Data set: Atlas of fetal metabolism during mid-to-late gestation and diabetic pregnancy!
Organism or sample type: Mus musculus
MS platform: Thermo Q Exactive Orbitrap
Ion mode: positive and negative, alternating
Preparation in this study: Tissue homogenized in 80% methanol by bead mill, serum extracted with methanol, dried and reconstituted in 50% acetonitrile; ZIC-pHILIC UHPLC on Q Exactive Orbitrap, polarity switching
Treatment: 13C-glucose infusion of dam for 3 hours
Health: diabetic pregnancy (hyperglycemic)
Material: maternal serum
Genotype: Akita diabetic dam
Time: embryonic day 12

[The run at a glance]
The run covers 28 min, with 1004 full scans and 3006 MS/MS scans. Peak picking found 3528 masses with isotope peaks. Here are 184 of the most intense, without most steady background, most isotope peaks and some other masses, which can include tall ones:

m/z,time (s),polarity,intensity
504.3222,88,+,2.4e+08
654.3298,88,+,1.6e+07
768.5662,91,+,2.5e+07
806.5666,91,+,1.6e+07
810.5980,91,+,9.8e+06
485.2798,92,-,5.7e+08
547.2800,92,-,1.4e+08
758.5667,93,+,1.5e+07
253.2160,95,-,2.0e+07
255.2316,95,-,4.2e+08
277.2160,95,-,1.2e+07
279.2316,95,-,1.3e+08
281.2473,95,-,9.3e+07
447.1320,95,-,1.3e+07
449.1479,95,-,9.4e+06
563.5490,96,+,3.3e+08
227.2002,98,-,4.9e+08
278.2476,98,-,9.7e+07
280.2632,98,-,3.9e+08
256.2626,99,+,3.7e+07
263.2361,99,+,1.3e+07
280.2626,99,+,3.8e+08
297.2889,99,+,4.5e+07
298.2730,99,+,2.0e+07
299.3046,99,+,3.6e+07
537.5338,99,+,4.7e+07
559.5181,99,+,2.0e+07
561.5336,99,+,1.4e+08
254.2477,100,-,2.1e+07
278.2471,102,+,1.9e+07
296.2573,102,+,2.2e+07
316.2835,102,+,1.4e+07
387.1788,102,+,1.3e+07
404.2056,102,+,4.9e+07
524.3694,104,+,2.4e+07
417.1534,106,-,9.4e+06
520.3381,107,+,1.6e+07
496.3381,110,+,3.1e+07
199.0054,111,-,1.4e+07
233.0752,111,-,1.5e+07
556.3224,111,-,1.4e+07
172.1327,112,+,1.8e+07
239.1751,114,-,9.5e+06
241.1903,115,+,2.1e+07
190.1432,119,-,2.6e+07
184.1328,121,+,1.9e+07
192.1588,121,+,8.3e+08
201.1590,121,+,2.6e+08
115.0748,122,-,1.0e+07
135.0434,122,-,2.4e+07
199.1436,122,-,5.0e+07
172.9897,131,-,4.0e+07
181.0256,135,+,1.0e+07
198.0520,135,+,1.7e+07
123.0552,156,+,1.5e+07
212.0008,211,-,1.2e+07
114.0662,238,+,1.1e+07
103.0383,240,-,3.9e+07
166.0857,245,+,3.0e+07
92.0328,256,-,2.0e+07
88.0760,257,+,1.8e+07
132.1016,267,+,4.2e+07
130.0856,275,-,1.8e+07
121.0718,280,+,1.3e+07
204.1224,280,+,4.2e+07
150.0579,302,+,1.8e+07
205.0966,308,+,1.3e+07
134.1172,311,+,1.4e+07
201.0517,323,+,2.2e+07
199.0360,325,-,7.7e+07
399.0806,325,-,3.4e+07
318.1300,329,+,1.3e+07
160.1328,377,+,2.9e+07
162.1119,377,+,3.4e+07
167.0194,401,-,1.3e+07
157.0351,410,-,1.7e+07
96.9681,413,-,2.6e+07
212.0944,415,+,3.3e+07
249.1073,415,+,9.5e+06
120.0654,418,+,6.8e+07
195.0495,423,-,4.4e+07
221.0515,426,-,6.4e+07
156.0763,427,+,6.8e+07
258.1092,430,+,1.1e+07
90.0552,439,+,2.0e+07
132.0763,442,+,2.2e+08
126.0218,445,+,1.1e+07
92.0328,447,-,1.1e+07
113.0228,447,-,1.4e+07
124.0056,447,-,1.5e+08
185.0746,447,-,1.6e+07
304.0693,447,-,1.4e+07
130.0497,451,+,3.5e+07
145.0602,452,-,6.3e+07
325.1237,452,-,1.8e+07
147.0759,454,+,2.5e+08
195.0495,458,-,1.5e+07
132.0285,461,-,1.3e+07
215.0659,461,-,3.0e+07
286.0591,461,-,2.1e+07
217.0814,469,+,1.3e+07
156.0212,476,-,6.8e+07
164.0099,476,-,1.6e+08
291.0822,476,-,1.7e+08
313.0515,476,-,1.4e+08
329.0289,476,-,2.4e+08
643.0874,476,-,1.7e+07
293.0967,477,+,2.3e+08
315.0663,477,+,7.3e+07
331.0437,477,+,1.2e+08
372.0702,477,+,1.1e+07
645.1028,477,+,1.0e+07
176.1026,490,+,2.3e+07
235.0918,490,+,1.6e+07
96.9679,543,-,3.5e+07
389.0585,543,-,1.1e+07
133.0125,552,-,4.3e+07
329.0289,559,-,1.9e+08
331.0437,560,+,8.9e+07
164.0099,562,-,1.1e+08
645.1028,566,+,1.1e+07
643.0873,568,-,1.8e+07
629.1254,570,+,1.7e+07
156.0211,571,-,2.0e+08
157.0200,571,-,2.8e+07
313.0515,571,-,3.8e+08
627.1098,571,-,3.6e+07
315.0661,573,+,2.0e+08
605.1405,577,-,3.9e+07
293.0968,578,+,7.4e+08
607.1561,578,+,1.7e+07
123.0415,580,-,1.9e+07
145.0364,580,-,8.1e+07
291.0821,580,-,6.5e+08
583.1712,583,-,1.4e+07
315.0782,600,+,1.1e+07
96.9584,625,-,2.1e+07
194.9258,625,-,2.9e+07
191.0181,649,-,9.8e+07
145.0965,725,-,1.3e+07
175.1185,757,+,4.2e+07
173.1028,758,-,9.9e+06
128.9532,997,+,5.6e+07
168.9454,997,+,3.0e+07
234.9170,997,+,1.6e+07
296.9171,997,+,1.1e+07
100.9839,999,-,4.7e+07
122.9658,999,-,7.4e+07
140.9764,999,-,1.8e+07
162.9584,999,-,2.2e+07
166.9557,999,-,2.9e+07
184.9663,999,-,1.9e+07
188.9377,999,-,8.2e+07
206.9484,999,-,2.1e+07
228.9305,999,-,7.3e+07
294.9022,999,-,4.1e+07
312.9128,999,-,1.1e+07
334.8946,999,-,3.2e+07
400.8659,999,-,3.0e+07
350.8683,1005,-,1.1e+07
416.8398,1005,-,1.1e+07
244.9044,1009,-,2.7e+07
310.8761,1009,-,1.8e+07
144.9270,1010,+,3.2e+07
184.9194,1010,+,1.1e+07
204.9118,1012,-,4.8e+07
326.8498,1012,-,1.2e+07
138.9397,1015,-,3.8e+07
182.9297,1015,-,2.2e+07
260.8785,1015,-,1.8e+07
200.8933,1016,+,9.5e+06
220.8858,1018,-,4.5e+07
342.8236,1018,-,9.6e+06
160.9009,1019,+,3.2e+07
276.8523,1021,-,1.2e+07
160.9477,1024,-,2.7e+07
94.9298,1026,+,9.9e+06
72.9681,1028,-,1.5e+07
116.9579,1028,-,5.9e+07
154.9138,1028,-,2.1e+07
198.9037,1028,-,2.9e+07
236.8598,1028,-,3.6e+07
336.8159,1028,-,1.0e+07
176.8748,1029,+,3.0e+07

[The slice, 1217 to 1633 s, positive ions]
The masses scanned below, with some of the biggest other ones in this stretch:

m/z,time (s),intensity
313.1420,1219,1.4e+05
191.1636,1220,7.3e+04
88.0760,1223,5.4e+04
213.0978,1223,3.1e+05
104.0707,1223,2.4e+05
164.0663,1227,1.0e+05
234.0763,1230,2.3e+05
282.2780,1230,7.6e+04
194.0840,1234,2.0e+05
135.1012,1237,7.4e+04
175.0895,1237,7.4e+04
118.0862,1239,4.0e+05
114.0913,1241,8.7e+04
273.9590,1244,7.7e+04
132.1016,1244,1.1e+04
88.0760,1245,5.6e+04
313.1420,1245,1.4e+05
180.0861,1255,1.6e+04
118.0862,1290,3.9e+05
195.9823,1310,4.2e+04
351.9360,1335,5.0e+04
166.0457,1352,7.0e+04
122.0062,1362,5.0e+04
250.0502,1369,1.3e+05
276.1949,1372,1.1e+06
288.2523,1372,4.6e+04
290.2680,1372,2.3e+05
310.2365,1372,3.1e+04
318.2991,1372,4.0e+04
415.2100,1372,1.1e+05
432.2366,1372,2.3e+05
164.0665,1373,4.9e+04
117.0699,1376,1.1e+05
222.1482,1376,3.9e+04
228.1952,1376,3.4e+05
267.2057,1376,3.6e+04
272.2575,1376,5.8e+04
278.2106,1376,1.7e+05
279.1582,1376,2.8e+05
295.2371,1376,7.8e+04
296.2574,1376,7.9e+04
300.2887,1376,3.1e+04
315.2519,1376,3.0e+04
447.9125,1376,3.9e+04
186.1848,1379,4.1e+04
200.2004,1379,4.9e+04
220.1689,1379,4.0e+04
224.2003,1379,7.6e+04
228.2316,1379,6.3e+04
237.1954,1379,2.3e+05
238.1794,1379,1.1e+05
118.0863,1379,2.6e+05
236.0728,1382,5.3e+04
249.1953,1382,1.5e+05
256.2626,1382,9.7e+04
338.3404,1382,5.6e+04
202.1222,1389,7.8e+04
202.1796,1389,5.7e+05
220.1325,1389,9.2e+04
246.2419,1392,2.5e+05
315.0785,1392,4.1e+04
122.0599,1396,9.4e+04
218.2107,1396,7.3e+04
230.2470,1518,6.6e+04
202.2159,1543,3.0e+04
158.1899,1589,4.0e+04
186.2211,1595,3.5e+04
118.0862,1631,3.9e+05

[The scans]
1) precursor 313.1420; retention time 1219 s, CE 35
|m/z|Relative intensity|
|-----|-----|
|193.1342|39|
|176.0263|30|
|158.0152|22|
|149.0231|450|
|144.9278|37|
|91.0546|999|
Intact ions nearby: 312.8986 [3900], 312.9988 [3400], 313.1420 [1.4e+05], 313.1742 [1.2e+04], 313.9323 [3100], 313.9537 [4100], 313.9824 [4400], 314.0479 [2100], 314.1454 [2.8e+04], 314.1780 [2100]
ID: [M+H]+ of C19H20O4; probably Benzyl butyl phthalate, CCCCOC(=O)c1ccccc1C(=O)OCc1ccccc1 or a near isomer. Likely class: Benzene and substituted derivatives.
Annotated peaks: 91.0546 = C7H7+; 149.0231 = C8H5O3+

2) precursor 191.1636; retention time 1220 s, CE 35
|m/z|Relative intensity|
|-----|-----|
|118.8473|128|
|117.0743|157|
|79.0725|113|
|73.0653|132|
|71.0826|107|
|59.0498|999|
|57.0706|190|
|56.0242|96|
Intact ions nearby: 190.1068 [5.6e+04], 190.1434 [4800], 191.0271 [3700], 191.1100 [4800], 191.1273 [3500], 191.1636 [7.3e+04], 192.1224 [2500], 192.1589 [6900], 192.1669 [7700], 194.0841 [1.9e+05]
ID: C10H23O3+; most likely C10H22O3 as [M+H]+. No structure assigned.
Annotated peaks: 57.0706 = C4H9+; 59.0498 = C3H7O+; 73.0653 = C4H9O+

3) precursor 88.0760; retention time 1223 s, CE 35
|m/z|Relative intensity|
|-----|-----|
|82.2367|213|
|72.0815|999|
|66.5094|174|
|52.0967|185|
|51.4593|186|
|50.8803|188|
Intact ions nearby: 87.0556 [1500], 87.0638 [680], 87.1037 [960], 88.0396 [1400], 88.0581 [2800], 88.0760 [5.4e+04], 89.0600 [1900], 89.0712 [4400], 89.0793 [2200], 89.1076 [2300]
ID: Composition C4H10NO+; not identified further. A better scan would help confirm this.

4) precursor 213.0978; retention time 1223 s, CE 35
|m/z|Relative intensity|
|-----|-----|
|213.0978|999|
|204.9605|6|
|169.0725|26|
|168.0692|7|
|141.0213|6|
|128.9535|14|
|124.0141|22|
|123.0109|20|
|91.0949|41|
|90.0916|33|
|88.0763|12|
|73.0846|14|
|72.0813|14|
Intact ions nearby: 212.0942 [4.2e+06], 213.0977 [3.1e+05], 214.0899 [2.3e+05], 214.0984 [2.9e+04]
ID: Composition C7H18NO4S+; not identified further. What was isolated is the M+1 isotope of that ion.

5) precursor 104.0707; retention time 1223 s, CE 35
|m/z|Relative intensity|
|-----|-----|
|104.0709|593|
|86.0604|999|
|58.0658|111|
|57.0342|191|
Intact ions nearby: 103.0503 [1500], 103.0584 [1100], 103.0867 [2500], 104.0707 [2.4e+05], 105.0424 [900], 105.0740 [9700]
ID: [M+H]+ of C4H9NO2; best candidate, uncertain: 3-aminoisobutanoic acid, CC(CN)C(=O)O.
Chance of each structure for C4H9NO2 [M+H]+: 3-aminoisobutanoic acid, CC(CN)C(=O)O 0.62; something else 0.38
Annotated peaks: 57.0342 = C3H5O+ (loss of CH5NO); 58.0658 = C3H8N+ (loss of CH2O2); 86.0604 = C4H8NO+ (loss of H2O); 104.0709 = C4H10NO2+ (precursor)

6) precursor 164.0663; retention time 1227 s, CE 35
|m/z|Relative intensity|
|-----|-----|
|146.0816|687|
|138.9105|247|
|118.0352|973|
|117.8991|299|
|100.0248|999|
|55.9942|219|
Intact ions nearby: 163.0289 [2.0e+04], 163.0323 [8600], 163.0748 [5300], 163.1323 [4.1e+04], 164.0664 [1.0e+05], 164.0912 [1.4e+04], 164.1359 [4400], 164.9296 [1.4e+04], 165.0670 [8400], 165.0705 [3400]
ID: Probably not a sample metabolite as such: magnesium adduct ion, MgC6H10N3O+.

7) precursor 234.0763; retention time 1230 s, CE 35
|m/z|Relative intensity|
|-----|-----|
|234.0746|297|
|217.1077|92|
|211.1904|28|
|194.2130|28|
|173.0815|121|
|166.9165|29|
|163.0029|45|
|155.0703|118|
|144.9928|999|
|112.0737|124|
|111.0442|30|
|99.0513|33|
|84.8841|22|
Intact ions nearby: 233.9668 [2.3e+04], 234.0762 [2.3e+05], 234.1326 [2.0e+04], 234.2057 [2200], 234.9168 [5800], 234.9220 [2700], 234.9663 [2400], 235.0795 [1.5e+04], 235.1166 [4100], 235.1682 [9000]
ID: [M+Na]+ of C7H17NO4S; best candidate, uncertain: C[N+](C)(CCO)CCCS(=O)(=O)[O-]. Likely class: Organic sulfonic acids and derivatives.
Chance of each structure for C7H17NO4S [M+Na]+: C[N+](C)(CCO)CCCS(=O)(=O)[O-] 0.59; something else 0.41
Annotated peaks: 112.0737 = C4H11NNaO+; 144.9928 = C3H6NaO3S+ (loss of C4H11NO); 163.0029 = C3H8NaO4S+ (loss of C4H9N); 234.0746 = C7H17NNaO4S+ (precursor)

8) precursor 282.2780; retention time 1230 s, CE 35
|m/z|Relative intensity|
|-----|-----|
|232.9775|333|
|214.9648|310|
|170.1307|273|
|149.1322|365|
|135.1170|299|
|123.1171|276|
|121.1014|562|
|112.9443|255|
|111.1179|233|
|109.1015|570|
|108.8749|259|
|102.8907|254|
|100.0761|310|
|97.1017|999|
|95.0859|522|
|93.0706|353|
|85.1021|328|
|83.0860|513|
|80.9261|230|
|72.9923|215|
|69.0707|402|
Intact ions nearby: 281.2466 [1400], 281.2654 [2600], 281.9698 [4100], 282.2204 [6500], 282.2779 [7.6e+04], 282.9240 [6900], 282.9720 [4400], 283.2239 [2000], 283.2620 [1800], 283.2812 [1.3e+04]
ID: C18H36NO+; most likely C18H35NO as [M+H]+. No structure assigned.
Annotated peaks: 69.0707 = C5H9+; 83.0860 = C6H11+; 85.1021 = C6H13+; 93.0706 = C7H9+; 95.0859 = C7H11+; 97.1017 = C7H13+; 100.0761 = C5H10NO+; 109.1015 = C8H13+; 111.1179 = C8H15+; 121.1014 = C9H13+; 123.1171 = C9H15+; 135.1170 = C10H15+; 149.1322 = C11H17+

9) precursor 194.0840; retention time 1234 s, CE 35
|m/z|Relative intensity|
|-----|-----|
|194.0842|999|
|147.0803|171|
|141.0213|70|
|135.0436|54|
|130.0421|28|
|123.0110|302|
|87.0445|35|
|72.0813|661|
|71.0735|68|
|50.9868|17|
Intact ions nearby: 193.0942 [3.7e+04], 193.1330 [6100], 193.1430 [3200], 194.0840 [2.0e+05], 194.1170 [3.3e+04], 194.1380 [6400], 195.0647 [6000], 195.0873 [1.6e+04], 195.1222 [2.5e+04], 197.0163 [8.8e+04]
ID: Best ion formula, uncertain: C7H16NO3S+.
Annotated peaks: 72.0813 = C4H10N+; 87.0445 = C4H7O2+; 123.0110 = C3H7O3S+ (loss of C4H9N); 194.0842 = C7H16NO3S+ (precursor)

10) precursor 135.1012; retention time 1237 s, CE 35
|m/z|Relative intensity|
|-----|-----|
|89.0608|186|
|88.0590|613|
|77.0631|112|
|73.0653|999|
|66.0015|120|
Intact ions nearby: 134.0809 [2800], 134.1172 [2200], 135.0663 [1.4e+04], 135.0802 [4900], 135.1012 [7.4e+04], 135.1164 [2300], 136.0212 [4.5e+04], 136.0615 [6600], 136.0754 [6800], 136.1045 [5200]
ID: C6H15O3+; most likely C6H14O3 as [M+H]+. No structure assigned.

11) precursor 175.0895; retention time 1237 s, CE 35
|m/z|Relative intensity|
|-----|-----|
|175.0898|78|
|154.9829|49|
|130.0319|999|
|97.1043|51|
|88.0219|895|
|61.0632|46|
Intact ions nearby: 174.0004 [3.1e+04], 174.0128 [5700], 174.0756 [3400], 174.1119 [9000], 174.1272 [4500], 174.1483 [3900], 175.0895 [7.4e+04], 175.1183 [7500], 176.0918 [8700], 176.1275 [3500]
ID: Best ion formula, uncertain: C7H15N2OS+.
Chance of each structure for C7H14N2OS [M+H]+: N,N-dimethylmorpholine-4-carbothioamide, CN(C)C(=S)N1CCOCC1 0.10; something else 0.90
Annotated peaks: 88.0219 = C3H6NS+ (loss of C4H9NO); 130.0319 = C5H8NOS+ (loss of C2H7N); 175.0898 = C7H15N2OS+ (precursor)

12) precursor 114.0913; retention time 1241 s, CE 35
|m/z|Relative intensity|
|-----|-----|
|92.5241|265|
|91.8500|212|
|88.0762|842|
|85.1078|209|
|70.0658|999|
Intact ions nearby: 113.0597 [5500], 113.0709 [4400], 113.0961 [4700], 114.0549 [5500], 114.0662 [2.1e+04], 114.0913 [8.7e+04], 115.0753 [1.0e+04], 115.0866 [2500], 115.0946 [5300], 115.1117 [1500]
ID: C6H12NO+; most likely C6H11NO as [M+H]+. No structure assigned.
Chance of each structure for C6H11NO [M+H]+: 2,4,5-trimethyl-2,5-dihydro-1,3-oxazole, CC1=NC(C)OC1C 0.26; something else 0.74
Annotated peaks: 70.0658 = C4H8N+ (loss of C2H4O); 88.0762 = C4H10NO+ (loss of C2H2)

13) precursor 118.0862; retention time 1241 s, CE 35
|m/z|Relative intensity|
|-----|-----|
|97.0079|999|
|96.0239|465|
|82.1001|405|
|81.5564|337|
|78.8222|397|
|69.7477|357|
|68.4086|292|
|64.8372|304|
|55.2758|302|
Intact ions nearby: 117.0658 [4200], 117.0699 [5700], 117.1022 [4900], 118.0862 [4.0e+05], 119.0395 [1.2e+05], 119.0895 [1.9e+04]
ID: Best ion formula, uncertain: C5H12NO2+. Much of the strong signal is not assigned to this ion.

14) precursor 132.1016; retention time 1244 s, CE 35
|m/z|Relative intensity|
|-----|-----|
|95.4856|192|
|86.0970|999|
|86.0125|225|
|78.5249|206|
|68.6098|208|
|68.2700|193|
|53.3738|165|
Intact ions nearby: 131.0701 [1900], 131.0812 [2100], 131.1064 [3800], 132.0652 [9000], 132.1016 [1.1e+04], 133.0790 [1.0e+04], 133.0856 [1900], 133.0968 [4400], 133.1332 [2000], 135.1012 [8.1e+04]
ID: Composition C6H14NO2+; not identified further. A better scan would help confirm this.

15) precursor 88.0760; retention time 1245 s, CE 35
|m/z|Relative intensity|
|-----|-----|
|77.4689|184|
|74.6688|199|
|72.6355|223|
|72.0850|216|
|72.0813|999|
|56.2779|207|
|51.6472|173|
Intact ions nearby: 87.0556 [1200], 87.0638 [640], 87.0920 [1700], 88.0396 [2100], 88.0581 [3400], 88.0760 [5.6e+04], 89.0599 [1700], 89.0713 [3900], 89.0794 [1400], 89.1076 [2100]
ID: Composition C4H10NO+; not identified further. A better scan would help confirm this. Much of the strong signal is not assigned to this ion.

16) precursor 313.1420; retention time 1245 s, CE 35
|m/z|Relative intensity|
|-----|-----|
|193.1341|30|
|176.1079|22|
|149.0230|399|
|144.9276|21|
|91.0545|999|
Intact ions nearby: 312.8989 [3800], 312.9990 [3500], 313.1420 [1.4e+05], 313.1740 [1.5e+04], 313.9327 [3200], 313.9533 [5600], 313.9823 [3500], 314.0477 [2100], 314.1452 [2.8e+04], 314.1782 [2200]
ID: [M+H]+ of C19H20O4; probably Benzyl butyl phthalate, CCCCOC(=O)c1ccccc1C(=O)OCc1ccccc1 or a near isomer. Likely class: Benzene and substituted derivatives.
Annotated peaks: 91.0545 = C7H7+; 149.0230 = C8H5O3+

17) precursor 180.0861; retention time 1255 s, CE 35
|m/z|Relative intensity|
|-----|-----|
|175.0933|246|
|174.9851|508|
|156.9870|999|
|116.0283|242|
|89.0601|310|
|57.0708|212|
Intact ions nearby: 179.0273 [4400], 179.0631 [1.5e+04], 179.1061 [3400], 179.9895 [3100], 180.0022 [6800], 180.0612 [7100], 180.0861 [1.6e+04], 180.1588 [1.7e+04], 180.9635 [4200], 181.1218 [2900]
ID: Low-mass fragments fit 89.0601 C4H9O2+. Often a marker: 89.0601 (polyethylene glycol unit); isomers are possible. The spectrum may be mixed.

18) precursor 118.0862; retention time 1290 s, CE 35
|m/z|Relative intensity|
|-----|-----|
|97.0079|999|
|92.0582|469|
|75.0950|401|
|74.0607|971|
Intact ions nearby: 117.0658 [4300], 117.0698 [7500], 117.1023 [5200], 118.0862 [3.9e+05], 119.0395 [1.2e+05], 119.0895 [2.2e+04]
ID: Composition C5H12NO2+; not identified further. Much of the strong signal is not assigned to this ion.

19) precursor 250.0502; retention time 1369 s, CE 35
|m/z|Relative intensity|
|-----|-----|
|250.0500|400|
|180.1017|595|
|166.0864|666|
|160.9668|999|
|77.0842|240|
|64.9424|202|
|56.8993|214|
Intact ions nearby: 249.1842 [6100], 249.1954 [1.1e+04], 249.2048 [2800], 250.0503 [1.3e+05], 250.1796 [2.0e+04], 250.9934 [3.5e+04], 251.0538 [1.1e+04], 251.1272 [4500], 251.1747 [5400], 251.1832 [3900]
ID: Composition C7H17KNO4S+; not identified further. Another ion of the same compound would help confirm this.

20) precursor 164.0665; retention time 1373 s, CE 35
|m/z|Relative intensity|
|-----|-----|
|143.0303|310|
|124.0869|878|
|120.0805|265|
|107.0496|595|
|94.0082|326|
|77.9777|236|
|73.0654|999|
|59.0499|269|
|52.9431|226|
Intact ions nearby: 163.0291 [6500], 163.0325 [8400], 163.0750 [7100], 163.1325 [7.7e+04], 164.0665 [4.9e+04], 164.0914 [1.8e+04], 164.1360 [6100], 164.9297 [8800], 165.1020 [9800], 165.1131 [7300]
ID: Unassigned.

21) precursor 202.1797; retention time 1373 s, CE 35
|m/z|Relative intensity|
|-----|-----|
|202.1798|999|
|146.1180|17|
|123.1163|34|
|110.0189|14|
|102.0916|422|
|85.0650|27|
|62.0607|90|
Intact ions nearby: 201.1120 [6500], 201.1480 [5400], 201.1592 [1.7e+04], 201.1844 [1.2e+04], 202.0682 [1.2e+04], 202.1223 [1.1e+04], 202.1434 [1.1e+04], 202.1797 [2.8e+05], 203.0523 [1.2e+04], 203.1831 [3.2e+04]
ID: Likely 4-Hydroxy-1-(2-hydroxyethyl)-2,2,6,6-tetramethylpiperidine, CC1(C)CC(O)CC(C)(C)N1CCO (C11H23NO2, [M+H]+). Likely class: Piperidines.
Chance of each structure for C11H23NO2 [M+H]+: 4-Hydroxy-1-(2-hydroxyethyl)-2,2,6,6-tetramethylpiperidine, CC1(C)CC(O)CC(C)(C)N1CCO 0.78; 1-(2-hydroxyethyl)-2,2,5,6-tetramethylpiperidin-4-ol, CC1C(O)CC(C)(C)N(CCO)C1C 0.04; 1-(2-hydroxyethyl)-2,2,5,5-tetramethylpiperidin-4-ol, CC1(C)CN(CCO)C(C)(C)CC1O 0.04; something else 0.14
Annotated peaks: 62.0607 = C2H8NO+; 85.0650 = C5H9O+; 102.0916 = C5H12NO+; 123.1163 = C9H15+; 202.1798 = C11H24NO2+ (precursor)

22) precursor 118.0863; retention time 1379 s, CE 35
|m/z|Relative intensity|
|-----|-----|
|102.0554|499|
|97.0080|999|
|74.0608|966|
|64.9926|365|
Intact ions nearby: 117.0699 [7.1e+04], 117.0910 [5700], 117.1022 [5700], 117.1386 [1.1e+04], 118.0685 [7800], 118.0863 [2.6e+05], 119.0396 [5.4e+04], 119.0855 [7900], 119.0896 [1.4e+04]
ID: Composition C5H12NO2+; not identified further.
Annotated peaks: 74.0608 = C3H8NO+ (loss of C2H4O); 102.0554 = C4H8NO2+ (loss of CH4)

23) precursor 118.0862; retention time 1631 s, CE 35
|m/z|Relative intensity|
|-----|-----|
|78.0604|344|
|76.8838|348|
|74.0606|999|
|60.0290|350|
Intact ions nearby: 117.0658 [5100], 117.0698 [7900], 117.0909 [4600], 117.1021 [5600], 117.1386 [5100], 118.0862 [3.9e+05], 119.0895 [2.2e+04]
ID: Composition C5H12NO2+; not identified further. Much of the strong signal is not assigned to this ion.

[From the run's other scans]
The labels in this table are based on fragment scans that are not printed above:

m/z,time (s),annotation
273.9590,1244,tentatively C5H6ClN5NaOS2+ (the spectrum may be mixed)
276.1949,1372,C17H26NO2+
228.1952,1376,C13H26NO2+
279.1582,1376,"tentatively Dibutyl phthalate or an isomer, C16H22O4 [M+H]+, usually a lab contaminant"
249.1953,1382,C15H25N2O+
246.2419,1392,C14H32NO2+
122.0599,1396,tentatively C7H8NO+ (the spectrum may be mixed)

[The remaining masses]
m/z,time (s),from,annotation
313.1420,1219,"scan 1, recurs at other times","likely Benzyl butyl phthalate or an isomer, C19H20O4 [M+H]+, usually a lab contaminant (perhaps background, or a peak's tail)"
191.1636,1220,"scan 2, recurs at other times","probably C10H22O3 [M+H]+ (perhaps background, or a peak's tail)"
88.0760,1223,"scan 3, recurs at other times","probably C4H10NO+ (perhaps background, or a peak's tail)"
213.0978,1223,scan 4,perhaps an isotope peak of C7H18NO4S+
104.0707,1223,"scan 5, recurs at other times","tentatively 3-aminoisobutanoic acid, C4H9NO2 [M+H]+ (perhaps background, or a peak's tail)"
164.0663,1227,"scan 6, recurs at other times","probably a magnesium adduct ion (perhaps background, or a peak's tail)"
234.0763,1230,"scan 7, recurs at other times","tentatively C[N+](C)(CCO)CCCS(=O)(=O)[O-], C7H17NO4S [M+Na]+, usually a lab contaminant (perhaps background, or a peak's tail)"
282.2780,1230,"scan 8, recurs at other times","probably C18H35NO [M+H]+ (perhaps background, or a peak's tail)"
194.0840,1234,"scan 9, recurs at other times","tentatively C7H16NO3S+ (perhaps background, or a peak's tail)"
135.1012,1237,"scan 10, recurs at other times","probably C6H14O3 [M+H]+ (perhaps background, or a peak's tail)"
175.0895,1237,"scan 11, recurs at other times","tentatively C7H15N2OS+ (perhaps background, or a peak's tail)"
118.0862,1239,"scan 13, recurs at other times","tentatively C5H12NO2+ (the spectrum may be mixed) (perhaps background, or a peak's tail)"
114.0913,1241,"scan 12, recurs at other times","probably C6H11NO [M+H]+ (perhaps background, or a peak's tail)"
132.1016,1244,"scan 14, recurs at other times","probably C6H14NO2+ (perhaps background, or a peak's tail)"
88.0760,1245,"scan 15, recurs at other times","probably C4H10NO+ (the spectrum may be mixed) (perhaps background, or a peak's tail)"
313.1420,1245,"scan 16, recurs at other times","likely Benzyl butyl phthalate or an isomer, C19H20O4 [M+H]+, usually a lab contaminant (perhaps background, or a peak's tail)"
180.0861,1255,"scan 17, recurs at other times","unknown (perhaps background, or a peak's tail)"
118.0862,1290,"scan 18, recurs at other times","probably C5H12NO2+ (the spectrum may be mixed) (perhaps background, or a peak's tail)"
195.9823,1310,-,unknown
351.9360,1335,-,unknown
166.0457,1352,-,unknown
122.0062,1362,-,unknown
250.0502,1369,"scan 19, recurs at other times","probably C7H17KNO4S+ (perhaps background, or a peak's tail)"
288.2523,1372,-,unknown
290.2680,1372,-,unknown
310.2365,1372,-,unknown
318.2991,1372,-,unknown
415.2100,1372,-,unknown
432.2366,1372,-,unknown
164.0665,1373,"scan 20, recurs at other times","unknown (perhaps background, or a peak's tail)"
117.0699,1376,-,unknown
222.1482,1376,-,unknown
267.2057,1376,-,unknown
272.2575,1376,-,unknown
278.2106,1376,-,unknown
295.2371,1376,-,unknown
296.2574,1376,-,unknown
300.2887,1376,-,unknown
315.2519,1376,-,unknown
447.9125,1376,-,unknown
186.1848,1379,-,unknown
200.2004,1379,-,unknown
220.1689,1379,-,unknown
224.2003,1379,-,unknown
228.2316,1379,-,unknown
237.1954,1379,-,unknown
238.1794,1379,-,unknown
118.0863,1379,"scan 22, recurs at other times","C5H12NO2+ (perhaps background, or a peak's tail)"
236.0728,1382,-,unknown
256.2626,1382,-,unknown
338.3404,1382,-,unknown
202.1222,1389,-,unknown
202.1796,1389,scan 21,"likely 4-Hydroxy-1-(2-hydroxyethyl)-2,2,6,6-tetramethylpiperidine, C11H23NO2 [M+H]+, usually a lab contaminant"
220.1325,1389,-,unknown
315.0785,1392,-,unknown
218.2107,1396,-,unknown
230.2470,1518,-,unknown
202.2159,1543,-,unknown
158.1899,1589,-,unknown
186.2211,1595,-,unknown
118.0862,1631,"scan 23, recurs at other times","probably C5H12NO2+ (the spectrum may be mixed) (perhaps background, or a peak's tail)"